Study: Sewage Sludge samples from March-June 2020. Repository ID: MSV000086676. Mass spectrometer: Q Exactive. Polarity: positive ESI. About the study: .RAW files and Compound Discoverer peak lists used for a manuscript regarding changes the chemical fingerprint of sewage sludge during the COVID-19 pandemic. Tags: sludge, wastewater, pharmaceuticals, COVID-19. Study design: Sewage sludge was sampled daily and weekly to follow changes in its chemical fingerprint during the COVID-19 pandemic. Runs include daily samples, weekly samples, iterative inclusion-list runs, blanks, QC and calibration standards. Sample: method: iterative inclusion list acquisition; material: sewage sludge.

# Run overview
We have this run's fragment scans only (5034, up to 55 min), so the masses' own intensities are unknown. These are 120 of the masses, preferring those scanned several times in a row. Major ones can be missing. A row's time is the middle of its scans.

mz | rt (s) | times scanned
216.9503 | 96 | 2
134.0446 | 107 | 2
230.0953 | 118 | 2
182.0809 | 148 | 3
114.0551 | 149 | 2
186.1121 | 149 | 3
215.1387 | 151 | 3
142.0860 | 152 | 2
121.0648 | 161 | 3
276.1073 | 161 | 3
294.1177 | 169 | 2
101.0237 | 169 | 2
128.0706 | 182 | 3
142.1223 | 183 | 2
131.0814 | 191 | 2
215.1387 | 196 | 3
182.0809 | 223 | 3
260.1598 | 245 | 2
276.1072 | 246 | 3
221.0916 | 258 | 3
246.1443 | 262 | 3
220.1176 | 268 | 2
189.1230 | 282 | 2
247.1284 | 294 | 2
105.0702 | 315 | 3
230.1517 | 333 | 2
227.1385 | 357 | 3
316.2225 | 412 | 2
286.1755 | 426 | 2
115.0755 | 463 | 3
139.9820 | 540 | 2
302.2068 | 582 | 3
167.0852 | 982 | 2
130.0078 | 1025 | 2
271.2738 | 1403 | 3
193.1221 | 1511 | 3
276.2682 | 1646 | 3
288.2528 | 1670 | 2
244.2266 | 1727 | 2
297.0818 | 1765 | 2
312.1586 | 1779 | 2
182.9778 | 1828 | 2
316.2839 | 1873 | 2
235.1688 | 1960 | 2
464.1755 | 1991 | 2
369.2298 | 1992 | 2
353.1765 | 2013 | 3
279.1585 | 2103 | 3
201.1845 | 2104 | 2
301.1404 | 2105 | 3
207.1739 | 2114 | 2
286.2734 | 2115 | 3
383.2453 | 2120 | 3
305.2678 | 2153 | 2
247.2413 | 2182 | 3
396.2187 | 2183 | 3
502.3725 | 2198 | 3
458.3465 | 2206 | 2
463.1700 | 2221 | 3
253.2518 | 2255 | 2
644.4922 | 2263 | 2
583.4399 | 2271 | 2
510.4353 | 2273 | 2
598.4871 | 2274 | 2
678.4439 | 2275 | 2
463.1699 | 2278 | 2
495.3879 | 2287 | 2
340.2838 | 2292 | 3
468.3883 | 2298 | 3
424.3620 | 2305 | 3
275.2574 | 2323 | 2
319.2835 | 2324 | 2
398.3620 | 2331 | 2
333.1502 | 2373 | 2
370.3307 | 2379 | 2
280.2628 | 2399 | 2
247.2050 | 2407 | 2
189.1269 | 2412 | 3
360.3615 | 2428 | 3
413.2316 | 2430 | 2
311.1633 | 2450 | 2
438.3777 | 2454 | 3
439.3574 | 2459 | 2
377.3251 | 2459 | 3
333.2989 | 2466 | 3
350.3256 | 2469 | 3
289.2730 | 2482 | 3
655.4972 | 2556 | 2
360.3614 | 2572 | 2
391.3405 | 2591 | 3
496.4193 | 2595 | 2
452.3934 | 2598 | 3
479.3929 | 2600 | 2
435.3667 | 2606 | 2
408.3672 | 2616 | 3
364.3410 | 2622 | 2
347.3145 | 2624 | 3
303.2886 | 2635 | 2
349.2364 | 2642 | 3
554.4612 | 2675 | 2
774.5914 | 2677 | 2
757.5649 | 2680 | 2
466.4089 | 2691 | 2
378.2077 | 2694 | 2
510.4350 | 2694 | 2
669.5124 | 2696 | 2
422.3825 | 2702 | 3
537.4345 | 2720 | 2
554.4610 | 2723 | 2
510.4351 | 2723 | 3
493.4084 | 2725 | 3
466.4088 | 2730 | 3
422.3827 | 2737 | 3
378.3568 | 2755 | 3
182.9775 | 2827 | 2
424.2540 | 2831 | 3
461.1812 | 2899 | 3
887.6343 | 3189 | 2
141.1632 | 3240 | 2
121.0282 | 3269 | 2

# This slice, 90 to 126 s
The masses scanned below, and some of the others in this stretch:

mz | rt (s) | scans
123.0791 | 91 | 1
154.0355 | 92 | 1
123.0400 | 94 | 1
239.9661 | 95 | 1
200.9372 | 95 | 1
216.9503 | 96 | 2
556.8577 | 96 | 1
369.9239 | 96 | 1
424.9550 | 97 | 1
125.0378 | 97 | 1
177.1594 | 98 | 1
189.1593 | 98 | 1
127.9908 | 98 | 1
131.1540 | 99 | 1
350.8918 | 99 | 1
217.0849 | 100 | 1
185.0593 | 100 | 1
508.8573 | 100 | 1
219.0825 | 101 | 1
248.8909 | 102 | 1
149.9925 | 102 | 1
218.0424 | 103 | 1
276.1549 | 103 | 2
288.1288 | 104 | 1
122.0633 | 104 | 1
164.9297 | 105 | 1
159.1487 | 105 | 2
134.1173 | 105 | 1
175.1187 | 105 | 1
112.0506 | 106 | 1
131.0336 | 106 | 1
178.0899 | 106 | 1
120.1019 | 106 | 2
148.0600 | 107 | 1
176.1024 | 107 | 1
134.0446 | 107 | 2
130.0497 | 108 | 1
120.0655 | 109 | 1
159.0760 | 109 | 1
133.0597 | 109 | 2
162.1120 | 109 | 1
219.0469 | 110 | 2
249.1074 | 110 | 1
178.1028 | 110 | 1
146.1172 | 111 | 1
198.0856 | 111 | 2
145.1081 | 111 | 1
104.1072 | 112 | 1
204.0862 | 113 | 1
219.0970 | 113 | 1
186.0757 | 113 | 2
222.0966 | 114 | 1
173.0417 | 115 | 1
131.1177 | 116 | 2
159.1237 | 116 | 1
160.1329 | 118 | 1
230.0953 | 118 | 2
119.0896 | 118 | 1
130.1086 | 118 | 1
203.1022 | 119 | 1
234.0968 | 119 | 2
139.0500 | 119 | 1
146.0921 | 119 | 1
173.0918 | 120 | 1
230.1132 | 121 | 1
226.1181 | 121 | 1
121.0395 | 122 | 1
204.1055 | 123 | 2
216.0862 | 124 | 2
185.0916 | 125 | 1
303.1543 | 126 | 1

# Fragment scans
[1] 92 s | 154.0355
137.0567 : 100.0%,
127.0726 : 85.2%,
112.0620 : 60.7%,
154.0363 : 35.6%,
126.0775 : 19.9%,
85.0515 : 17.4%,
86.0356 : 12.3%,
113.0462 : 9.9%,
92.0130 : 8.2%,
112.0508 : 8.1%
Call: No confident match or formula.

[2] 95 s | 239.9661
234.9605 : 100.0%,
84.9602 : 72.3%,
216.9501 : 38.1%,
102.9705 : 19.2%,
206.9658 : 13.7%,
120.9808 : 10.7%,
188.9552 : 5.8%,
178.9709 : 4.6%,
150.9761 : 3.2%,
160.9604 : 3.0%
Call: Reads as inorganic or metal-containing ion.

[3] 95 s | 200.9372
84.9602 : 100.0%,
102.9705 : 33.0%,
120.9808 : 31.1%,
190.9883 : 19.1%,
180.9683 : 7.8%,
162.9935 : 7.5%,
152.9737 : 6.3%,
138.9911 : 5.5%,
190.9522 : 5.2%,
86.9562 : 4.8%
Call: Reads as inorganic or metal-containing ion.

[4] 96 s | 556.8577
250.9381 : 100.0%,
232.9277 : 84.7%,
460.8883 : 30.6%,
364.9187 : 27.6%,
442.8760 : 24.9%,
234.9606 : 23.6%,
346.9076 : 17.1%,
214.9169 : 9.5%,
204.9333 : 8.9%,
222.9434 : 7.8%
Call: Reads as inorganic or metal-containing ion.

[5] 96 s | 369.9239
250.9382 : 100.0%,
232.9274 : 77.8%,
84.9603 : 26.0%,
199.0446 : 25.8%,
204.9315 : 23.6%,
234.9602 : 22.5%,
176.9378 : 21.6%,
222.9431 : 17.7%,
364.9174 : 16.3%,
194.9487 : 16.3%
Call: Reads as inorganic or metal-containing ion.

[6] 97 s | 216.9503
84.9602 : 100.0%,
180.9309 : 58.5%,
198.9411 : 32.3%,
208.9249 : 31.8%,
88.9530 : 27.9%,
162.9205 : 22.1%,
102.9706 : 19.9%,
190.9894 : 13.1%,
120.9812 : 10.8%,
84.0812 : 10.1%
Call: Reads as inorganic or metal-containing ion.

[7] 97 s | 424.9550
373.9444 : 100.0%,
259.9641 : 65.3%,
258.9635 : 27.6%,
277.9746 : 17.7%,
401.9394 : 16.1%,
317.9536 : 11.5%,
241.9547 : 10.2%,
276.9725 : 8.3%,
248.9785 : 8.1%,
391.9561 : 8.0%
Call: Reads as inorganic or metal-containing ion.

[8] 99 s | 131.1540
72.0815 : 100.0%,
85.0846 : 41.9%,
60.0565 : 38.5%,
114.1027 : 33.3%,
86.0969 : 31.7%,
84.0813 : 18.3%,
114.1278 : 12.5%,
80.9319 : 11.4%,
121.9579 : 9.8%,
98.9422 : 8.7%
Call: C7H19N2+; most likely C7H18N2 as [M+H]+. No structure assigned.
Peaks:
  72.0815 C4H10N+ (loss of C3H9N)
  86.0969 C5H12N+ (loss of C2H7N)
  114.1278 C7H16N+ (loss of NH3)

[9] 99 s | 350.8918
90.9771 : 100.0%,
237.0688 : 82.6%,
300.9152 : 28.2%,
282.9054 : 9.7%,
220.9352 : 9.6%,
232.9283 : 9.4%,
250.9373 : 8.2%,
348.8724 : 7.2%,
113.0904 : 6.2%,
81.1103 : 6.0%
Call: Reads as inorganic or metal-containing ion.

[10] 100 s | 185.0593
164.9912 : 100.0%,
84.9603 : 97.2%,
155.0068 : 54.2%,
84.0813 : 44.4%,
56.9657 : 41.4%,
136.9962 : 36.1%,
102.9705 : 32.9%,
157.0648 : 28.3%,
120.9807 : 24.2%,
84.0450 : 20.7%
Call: Neutral losses: CO to 157.0648. Fragments with one fitting formula: 157.0648 C11H9O+.

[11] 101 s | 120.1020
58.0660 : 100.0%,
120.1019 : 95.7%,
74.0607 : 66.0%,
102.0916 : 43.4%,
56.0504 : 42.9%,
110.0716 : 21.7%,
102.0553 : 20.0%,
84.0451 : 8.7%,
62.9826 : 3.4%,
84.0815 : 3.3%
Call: C5H14NO2+; most likely C5H13NO2 as [M+H]+. No structure assigned.
Peaks:
  56.0504 C3H6N+
  58.0660 C3H8N+ (loss of C2H6O2)
  74.0607 C3H8NO+ (loss of C2H6O)
  102.0916 C5H12NO+ (loss of H2O)
  120.1019 C5H14NO2+ (precursor)

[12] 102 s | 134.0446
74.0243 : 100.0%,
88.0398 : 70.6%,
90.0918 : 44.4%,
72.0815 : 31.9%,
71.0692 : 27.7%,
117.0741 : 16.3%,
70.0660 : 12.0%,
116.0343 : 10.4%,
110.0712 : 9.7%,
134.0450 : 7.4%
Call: [M+H]+ of C4H7NO4: Aspartic acid, NC(CC(=O)O)C(=O)O. Class: Carboxylic acids and derivatives.
Peaks:
  74.0243 C2H4NO2+ (loss of C2H4O2)
  88.0398 C3H6NO2+ (loss of CH2O2)
  116.0343 C4H6NO3+ (loss of H2O)
  134.0450 C4H8NO4+ (precursor)
Structure candidates for C4H7NO4 [M+H]+, most likely first:
  Aspartic acid, NC(CC(=O)O)C(=O)O, p=0.93
  not listed, p=0.07

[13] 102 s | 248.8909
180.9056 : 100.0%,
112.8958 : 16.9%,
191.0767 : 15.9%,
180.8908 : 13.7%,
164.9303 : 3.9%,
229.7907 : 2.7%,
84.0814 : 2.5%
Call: Reads as inorganic or metal-containing ion.

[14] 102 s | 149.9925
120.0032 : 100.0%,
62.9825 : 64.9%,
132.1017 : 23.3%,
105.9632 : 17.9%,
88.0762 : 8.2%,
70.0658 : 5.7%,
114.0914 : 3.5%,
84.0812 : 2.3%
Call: Not annotated.

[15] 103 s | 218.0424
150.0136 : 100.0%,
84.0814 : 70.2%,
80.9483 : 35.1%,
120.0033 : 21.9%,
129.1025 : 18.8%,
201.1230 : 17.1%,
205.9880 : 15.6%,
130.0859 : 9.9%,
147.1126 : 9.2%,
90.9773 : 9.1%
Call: No annotation.

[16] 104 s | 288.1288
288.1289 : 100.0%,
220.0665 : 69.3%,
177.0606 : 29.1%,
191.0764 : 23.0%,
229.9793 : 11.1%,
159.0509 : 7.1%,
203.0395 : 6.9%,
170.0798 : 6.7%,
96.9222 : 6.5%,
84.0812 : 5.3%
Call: Neutral losses: C5H8 to 220.0665. Fragments with one fitting formula: 84.0812 C5H10N+.

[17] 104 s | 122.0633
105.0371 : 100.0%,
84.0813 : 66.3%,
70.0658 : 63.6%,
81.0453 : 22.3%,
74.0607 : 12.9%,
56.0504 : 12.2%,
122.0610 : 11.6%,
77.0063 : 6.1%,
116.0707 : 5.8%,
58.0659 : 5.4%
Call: Best ion formula, uncertain: C4H12NOS+. The call may need more than this one scan.
Peaks:
  56.0504 C3H6N+
  58.0659 C3H8N+ (loss of CH4OS)
  70.0658 C4H8N+
  74.0607 C3H8NO+ (loss of CH4S)
  77.0063 C2H5OS+ (loss of C2H7N)
  105.0371 C4H9OS+ (loss of NH3)

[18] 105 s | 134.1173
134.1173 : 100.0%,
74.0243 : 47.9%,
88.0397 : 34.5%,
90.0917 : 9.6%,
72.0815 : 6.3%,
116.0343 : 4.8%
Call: Best ion formula, uncertain: C6H16NO2+.

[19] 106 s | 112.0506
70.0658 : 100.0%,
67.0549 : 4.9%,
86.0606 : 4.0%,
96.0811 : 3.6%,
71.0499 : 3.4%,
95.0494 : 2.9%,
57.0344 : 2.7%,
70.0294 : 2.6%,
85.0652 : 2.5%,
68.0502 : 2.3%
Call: The ion is C4H6N3O+. A better scan would help confirm this. Some main peaks are unassigned, so the spectrum may be mixed.

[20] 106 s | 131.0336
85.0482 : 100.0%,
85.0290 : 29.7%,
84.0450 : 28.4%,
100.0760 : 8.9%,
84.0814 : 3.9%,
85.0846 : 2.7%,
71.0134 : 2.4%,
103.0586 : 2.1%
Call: C5H7O4+; most likely C5H6O4 as [M+H]+. No structure assigned. Some main peaks are unassigned, so the spectrum may be mixed.

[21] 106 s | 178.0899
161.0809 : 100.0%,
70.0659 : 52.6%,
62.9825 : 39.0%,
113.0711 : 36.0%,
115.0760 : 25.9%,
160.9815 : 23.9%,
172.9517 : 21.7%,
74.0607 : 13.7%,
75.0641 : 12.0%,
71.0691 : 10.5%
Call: The ion is C6H13N2O4+. The selected precursor is its M+1 isotope peak.

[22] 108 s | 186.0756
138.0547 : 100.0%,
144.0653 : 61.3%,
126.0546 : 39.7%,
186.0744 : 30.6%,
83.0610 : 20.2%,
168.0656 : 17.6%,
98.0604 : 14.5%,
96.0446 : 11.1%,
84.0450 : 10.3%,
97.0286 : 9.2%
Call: The ion is C8H12NO4+.
Peaks:
  84.0450 C4H6NO+
  96.0446 C5H6NO+ (loss of C3H6O3)
  97.0286 C5H5O2+ (loss of C3H7NO2)
  98.0604 C5H8NO+ (loss of C3H4O3)
  126.0546 C6H8NO2+ (loss of C2H4O2)
  138.0547 C7H8NO2+ (loss of CH4O2)
  144.0653 C6H10NO3+ (loss of C2H2O)
  168.0656 C8H10NO3+ (loss of H2O)
  186.0744 C8H12NO4+ (precursor)

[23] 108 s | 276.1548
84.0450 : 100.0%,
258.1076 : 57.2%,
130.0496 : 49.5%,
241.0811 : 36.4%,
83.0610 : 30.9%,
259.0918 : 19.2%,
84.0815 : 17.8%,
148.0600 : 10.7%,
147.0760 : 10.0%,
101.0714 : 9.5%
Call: C11H22N3O5+; most likely C11H21N3O5 as [M+H]+. No structure assigned.
Peaks:
  83.0610 C4H7N2+
  84.0450 C4H6NO+
  84.0815 C5H10N+
  101.0714 C4H9N2O+
  130.0496 C5H8NO3+
  147.0760 C5H11N2O3+
  148.0600 C5H10NO4+

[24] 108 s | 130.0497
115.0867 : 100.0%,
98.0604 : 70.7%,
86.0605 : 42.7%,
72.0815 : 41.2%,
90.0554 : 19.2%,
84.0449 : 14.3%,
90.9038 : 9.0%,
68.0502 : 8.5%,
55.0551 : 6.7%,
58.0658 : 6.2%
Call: Best ion formula, uncertain: C5H8NO3+.

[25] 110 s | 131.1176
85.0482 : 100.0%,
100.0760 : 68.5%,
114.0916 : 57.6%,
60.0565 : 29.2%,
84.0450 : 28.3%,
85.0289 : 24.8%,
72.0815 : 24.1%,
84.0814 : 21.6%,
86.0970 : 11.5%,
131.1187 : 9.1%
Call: The ion is C6H15N2O+. A better scan would help confirm this.
Peaks:
  72.0815 C4H10N+ (loss of C2H5NO)
  84.0814 C5H10N+ (loss of CH5NO)
  86.0970 C5H12N+ (loss of CH3NO)
  100.0760 C5H10NO+ (loss of CH5N)
  114.0916 C6H12NO+ (loss of NH3)
  131.1187 C6H15N2O+ (precursor)

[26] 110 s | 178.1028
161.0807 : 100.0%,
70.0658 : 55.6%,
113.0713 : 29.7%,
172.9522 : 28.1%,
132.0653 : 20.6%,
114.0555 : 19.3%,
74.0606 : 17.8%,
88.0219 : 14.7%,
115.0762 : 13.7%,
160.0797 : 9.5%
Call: Fragments with one fitting formula: 74.0606 C3H8NO+.

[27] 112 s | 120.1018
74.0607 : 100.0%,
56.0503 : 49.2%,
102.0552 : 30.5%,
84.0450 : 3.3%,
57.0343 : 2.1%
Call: C5H14NO2+; most likely C5H13NO2 as [M+H]+. No structure assigned.
Peaks:
  56.0503 C3H6N+
  74.0607 C3H8NO+ (loss of C2H6O)
Structure candidates for C5H13NO2 [M+H]+, most likely first:
  2-(ethylamino)propane-1,1-diol, CCNC(C)C(O)O, p=0.35
  not listed, p=0.65

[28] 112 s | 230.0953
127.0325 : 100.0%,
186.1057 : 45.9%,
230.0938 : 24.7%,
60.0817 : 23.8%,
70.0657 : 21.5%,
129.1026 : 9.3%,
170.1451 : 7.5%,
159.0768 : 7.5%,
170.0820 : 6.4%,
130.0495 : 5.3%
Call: The ion is C9H16N3O2S+.
Peaks:
  60.0817 C3H10N+
  70.0657 C4H8N+
  127.0325 C5H7N2S+
  129.1026 C6H13N2O+
  186.1057 C8H16N3S+ (loss of CO2)
  230.0938 C9H16N3O2S+ (precursor)

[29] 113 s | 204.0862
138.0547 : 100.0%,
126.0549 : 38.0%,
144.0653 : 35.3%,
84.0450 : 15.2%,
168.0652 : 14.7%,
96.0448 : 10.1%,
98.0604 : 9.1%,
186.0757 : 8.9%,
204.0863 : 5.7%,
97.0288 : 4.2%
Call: The ion is C8H14NO5+. Class: Organooxygen compounds.
Peaks:
  84.0450 C4H6NO+
  96.0448 C5H6NO+
  97.0288 C5H5O2+
  98.0604 C5H8NO+
  126.0549 C6H8NO2+ (loss of C2H6O3)
  138.0547 C7H8NO2+
  144.0653 C6H10NO3+ (loss of C2H4O2)
  168.0652 C8H10NO3+ (loss of 2 H2O)
  186.0757 C8H12NO4+ (loss of H2O)
  204.0863 C8H14NO5+ (precursor)

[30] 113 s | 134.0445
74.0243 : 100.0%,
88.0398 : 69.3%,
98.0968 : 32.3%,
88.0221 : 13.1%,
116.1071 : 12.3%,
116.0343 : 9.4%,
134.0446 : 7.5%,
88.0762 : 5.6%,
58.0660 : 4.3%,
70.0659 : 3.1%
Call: [M+H]+ of C4H7NO4: Aspartic acid, NC(CC(=O)O)C(=O)O.
Peaks:
  74.0243 C2H4NO2+ (loss of C2H4O2)
  88.0398 C3H6NO2+ (loss of CH2O2)
  116.0343 C4H6NO3+ (loss of H2O)
  134.0446 C4H8NO4+ (precursor)
Structure candidates for C4H7NO4 [M+H]+, most likely first:
  Aspartic acid, NC(CC(=O)O)C(=O)O, p=0.93
  not listed, p=0.07

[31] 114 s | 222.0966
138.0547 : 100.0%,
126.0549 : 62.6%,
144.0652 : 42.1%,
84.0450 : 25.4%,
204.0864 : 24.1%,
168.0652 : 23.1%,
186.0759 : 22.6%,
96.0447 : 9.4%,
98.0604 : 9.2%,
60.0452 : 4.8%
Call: N-acetylglucosamine, C8H15NO6, [M+H]+, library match (level 2). SMILES OC1C(CO)OC(O)C(N=C(C)O)C1O Alternative with the same formula: N-Acetyl-D-Mannosamine (CC(O)=NC(C=O)C(O)C(O)C(O)CO).
Peaks:
  60.0452 C2H6NO+
  84.0450 C4H6NO+
  96.0447 C5H6NO+
  98.0604 C5H8NO+
  126.0549 C6H8NO2+
  138.0547 C7H8NO2+
  144.0652 C6H10NO3+ (loss of C2H6O3)
  168.0652 C8H10NO3+ (loss of 3 H2O)
  186.0759 C8H12NO4+ (loss of 2 H2O)
  204.0864 C8H14NO5+ (loss of H2O)

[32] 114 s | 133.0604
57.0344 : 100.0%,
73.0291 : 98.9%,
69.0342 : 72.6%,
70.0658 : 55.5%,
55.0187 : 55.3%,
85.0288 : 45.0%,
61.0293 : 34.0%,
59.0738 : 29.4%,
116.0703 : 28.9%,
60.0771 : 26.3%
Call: The ion is C4H9N2O3+.
Peaks:
  55.0187 C3H3O+ (loss of CH6N2O2)
  57.0344 C3H5O+ (loss of CH4N2O2)
  61.0293 C2H5O2+ (loss of C2H4N2O)
  73.0291 C3H5O2+ (loss of CH4N2O)

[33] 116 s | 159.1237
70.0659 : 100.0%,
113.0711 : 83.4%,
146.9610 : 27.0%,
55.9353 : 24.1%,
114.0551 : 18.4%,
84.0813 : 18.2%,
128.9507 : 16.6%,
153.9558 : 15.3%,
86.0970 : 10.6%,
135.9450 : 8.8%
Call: Best ion formula, uncertain: C6H15N4O+.
Peaks:
  70.0659 C4H8N+ (loss of C2H7N3O)
  84.0813 C5H10N+ (loss of CH5N3O)
  86.0970 C5H12N+ (loss of CH3N3O)
  113.0711 C5H9N2O+ (loss of CH6N2)

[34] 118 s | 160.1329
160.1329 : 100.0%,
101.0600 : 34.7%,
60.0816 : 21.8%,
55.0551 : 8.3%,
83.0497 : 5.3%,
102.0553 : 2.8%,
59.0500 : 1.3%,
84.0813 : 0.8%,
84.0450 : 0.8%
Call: The ion is C8H18NO2+.
Peaks:
  55.0551 C4H7+
  60.0816 C3H10N+
  83.0497 C5H7O+
  101.0600 C5H9O2+ (loss of C3H9N)
  102.0553 C4H8NO2+ (loss of C4H10)
  160.1329 C8H18NO2+ (precursor)

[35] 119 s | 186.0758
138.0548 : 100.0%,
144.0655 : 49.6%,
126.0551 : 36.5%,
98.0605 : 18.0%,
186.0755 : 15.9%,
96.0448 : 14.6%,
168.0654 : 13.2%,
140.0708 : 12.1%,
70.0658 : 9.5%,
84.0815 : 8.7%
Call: Appears at about the same time as scan 31, and together they fit one molecule, C8H15NO6, as [M+H]+ there and [M+H-2H2O]+ here. The ion is then C8H12NO4+.
Peaks:
  70.0658 C4H8N+
  84.0815 C5H10N+
  96.0448 C5H6NO+ (loss of C3H6O3)
  98.0605 C5H8NO+ (loss of C3H4O3)
  126.0551 C6H8NO2+ (loss of C2H4O2)
  138.0548 C7H8NO2+ (loss of CH4O2)
  140.0708 C7H10NO2+ (loss of CH2O2)
  144.0655 C6H10NO3+ (loss of C2H2O)
  168.0654 C8H10NO3+ (loss of H2O)
  186.0755 C8H12NO4+ (precursor)

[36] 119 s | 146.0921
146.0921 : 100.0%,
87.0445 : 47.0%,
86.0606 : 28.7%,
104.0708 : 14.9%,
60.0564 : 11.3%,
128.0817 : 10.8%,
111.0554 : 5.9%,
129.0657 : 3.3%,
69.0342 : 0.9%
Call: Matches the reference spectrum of 4-guanidinobutanoic acid. Formula C5H11N3O2, ion [M+H]+, structure N=C(N)NCCCC(=O)O.
Peaks:
  69.0342 C4H5O+ (loss of CH7N3O)
  86.0606 C4H8NO+ (loss of CH4N2O)
  87.0445 C4H7O2+ (loss of CH5N3)
  104.0708 C4H10NO2+ (loss of CH2N2)
  111.0554 C5H7N2O+ (loss of H2O + NH3)
  128.0817 C5H10N3O+ (loss of H2O)
  129.0657 C5H9N2O2+ (loss of NH3)
  146.0921 C5H12N3O2+ (precursor)

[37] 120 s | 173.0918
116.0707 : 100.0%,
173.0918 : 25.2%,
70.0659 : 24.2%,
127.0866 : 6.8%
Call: [M+H]+ of C7H12N2O3: Glycyl-L-proline, NCC(=O)N1CCCC1C(=O)O, or an isomer much like it.
Peaks:
  70.0659 C4H8N+
  116.0707 C5H10NO2+ (loss of C2H3NO)
  127.0866 C6H11N2O+ (loss of CH2O2)
  173.0918 C7H13N2O3+ (precursor)

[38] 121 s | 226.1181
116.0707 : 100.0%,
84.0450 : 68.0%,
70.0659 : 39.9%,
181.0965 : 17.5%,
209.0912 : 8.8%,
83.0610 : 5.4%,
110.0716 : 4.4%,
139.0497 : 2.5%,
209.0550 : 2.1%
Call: C10H16N3O3+; most likely C10H15N3O3 as [M+H]+. No structure assigned. A better scan would help confirm this.
Peaks:
  70.0659 C4H8N+
  83.0610 C4H7N2+
  84.0450 C4H6NO+
  110.0716 C5H8N3+
  116.0707 C5H10NO2+
Structure candidates for C10H15N3O3 [M+H]+, most likely first:
  NC1=NC(C(=O)N2CCCC2C(=O)O)CC1 (in silico), p=0.15
  not listed, p=0.85

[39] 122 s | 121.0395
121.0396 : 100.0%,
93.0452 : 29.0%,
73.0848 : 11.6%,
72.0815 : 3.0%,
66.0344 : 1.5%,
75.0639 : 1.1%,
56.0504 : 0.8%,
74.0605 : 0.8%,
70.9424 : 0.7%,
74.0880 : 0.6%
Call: [M+H-H2O]+ of C6H6N2O2: Urocanic acid, O=C(O)C=Cc1cnc[nH]1. Class: Azoles.
Peaks:
  66.0344 C4H4N+ (loss of C2HNO)
  93.0452 C5H5N2+ (loss of CO)
  121.0396 C6H5N2O+ (precursor)
Structure candidates for C6H6N2O2 [M+H-H2O]+, most likely first:
  Urocanic acid, O=C(O)C=Cc1cnc[nH]1, p=0.92
  not listed, p=0.08

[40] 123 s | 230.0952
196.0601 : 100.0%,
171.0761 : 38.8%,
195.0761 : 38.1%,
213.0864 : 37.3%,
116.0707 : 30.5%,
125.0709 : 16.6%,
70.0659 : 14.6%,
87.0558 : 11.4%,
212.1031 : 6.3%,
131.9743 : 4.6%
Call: The ion is C9H16N3O2S+. A better scan would help confirm this. Some main peaks are unassigned, so the spectrum may be mixed.

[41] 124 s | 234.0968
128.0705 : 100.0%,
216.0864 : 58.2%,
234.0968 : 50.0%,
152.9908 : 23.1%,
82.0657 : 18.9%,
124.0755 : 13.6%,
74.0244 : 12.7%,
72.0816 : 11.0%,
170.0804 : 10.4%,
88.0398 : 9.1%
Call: C9H16NO6+; most likely C9H15NO6 as [M+H]+. No structure assigned. Class: Carboxylic acids and derivatives.
Peaks:
  72.0816 C4H10N+
  74.0244 C2H4NO2+
  82.0657 C5H8N+
  88.0398 C3H6NO2+
  124.0755 C7H10NO+
  128.0705 C6H10NO2+
  216.0864 C9H14NO5+ (loss of H2O)
  234.0968 C9H16NO6+ (precursor)
Structure candidates for C9H15NO6 [M+H]+, most likely first:
  2-[(1-carboxy-2-methylpropyl)amino]butanedioic acid, CC(C)C(NC(CC(=O)O)C(=O)O)C(=O)O, p=0.35
  2-[[(1S)-1-carboxyethyl]amino]hexanedioic acid, CC(NC(CCCC(=O)O)C(=O)O)C(=O)O, p=0.08
  not listed, p=0.57

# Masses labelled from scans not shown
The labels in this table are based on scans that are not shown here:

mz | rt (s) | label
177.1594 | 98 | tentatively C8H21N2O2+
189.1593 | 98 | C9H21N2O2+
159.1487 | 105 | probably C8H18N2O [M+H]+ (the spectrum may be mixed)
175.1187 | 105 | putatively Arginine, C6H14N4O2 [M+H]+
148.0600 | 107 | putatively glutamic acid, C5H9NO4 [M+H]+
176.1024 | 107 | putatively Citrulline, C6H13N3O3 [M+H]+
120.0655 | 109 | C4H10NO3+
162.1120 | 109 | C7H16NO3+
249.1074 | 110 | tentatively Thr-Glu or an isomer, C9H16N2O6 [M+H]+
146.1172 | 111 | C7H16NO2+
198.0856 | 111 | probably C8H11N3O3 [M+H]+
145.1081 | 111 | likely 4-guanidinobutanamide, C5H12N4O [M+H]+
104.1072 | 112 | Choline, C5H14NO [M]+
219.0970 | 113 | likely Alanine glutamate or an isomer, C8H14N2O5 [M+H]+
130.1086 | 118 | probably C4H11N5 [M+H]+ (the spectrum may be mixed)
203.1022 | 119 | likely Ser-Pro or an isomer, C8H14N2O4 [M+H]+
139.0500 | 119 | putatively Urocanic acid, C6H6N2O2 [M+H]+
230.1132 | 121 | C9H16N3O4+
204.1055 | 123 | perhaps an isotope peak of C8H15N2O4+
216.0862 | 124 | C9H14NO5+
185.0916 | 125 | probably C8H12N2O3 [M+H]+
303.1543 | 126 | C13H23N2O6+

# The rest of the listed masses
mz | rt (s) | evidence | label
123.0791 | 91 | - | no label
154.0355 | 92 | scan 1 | no label
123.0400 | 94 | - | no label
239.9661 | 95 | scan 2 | probably an inorganic or metal-containing ion
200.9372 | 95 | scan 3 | probably an inorganic or metal-containing ion
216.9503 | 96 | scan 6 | probably an inorganic or metal-containing ion
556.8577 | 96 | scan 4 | probably an inorganic or metal-containing ion
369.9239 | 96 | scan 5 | probably an inorganic or metal-containing ion
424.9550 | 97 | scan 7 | probably an inorganic or metal-containing ion
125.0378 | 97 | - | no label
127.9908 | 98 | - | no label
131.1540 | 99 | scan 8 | probably C7H18N2 [M+H]+
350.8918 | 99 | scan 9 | probably an inorganic or metal-containing ion
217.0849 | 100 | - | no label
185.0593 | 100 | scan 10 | no label
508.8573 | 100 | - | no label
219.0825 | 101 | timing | probably [M+2Na-H]+ of the molecule that gives 175.1187 (putatively Arginine)
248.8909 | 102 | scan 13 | probably an inorganic or metal-containing ion
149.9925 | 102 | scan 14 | no label
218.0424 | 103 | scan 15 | no label
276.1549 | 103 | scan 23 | probably C11H21N3O5 [M+H]+
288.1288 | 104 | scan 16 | no label
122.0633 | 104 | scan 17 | tentatively C4H12NOS+
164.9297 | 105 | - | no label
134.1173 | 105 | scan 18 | tentatively C6H16NO2+
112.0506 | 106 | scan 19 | probably C4H6N3O+ (the spectrum may be mixed)
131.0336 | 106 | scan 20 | probably C5H6O4 [M+H]+ (the spectrum may be mixed)
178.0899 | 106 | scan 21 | perhaps an isotope peak of C6H13N2O4+
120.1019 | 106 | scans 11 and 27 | probably C5H13NO2 [M+H]+
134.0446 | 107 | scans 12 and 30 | Aspartic acid, C4H7NO4 [M+H]+
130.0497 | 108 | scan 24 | tentatively C5H8NO3+
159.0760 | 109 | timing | probably [M+H-NH3]+ of the molecule that gives 176.1024 (putatively Citrulline)
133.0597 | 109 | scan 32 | C4H9N2O3+
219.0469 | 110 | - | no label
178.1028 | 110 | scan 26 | no label
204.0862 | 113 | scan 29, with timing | probably [M+H-H2O]+ of the molecule that gives 222.0966 (putatively N-acetylglucosamine or an isomer)
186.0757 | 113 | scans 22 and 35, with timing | probably [M+H-2H2O]+ of the molecule that gives 222.0966 (putatively N-acetylglucosamine or an isomer)
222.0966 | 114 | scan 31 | putatively N-acetylglucosamine or an isomer, C8H15NO6 [M+H]+
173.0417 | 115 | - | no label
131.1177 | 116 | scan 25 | probably C6H15N2O+
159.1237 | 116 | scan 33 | tentatively C6H15N4O+
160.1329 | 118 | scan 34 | C8H18NO2+
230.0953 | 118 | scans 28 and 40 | C9H16N3O2S+
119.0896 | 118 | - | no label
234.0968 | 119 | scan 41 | probably C9H15NO6 [M+H]+
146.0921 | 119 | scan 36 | putatively 4-guanidinobutanoic acid, C5H11N3O2 [M+H]+
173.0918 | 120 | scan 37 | Glycyl-L-proline or an isomer, C7H12N2O3 [M+H]+
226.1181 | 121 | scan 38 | probably C10H15N3O3 [M+H]+
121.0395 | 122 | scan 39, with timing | probably [M+H-H2O]+ of the molecule that gives 139.0500 (putatively Urocanic acid)

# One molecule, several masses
- At 105 s, 2 masses probably come from one molecule, putatively Arginine (C6H14N4O2): 175.1187 [M+H]+ and 219.0825 [M+2Na-H]+.
- At 107 s, 2 masses probably come from one molecule, putatively Citrulline (C6H13N3O3): 176.1024 [M+H]+ and 159.0760 [M+H-NH3]+.
- At 114 s, 3 masses probably come from one molecule, putatively N-acetylglucosamine or an isomer (C8H15NO6): 222.0966 [M+H]+, 204.0862 [M+H-H2O]+ and 186.0757 [M+H-2H2O]+.
- At 119 s, 2 masses probably come from one molecule, putatively Urocanic acid (C6H6N2O2): 139.0500 [M+H]+ and 121.0395 [M+H-H2O]+.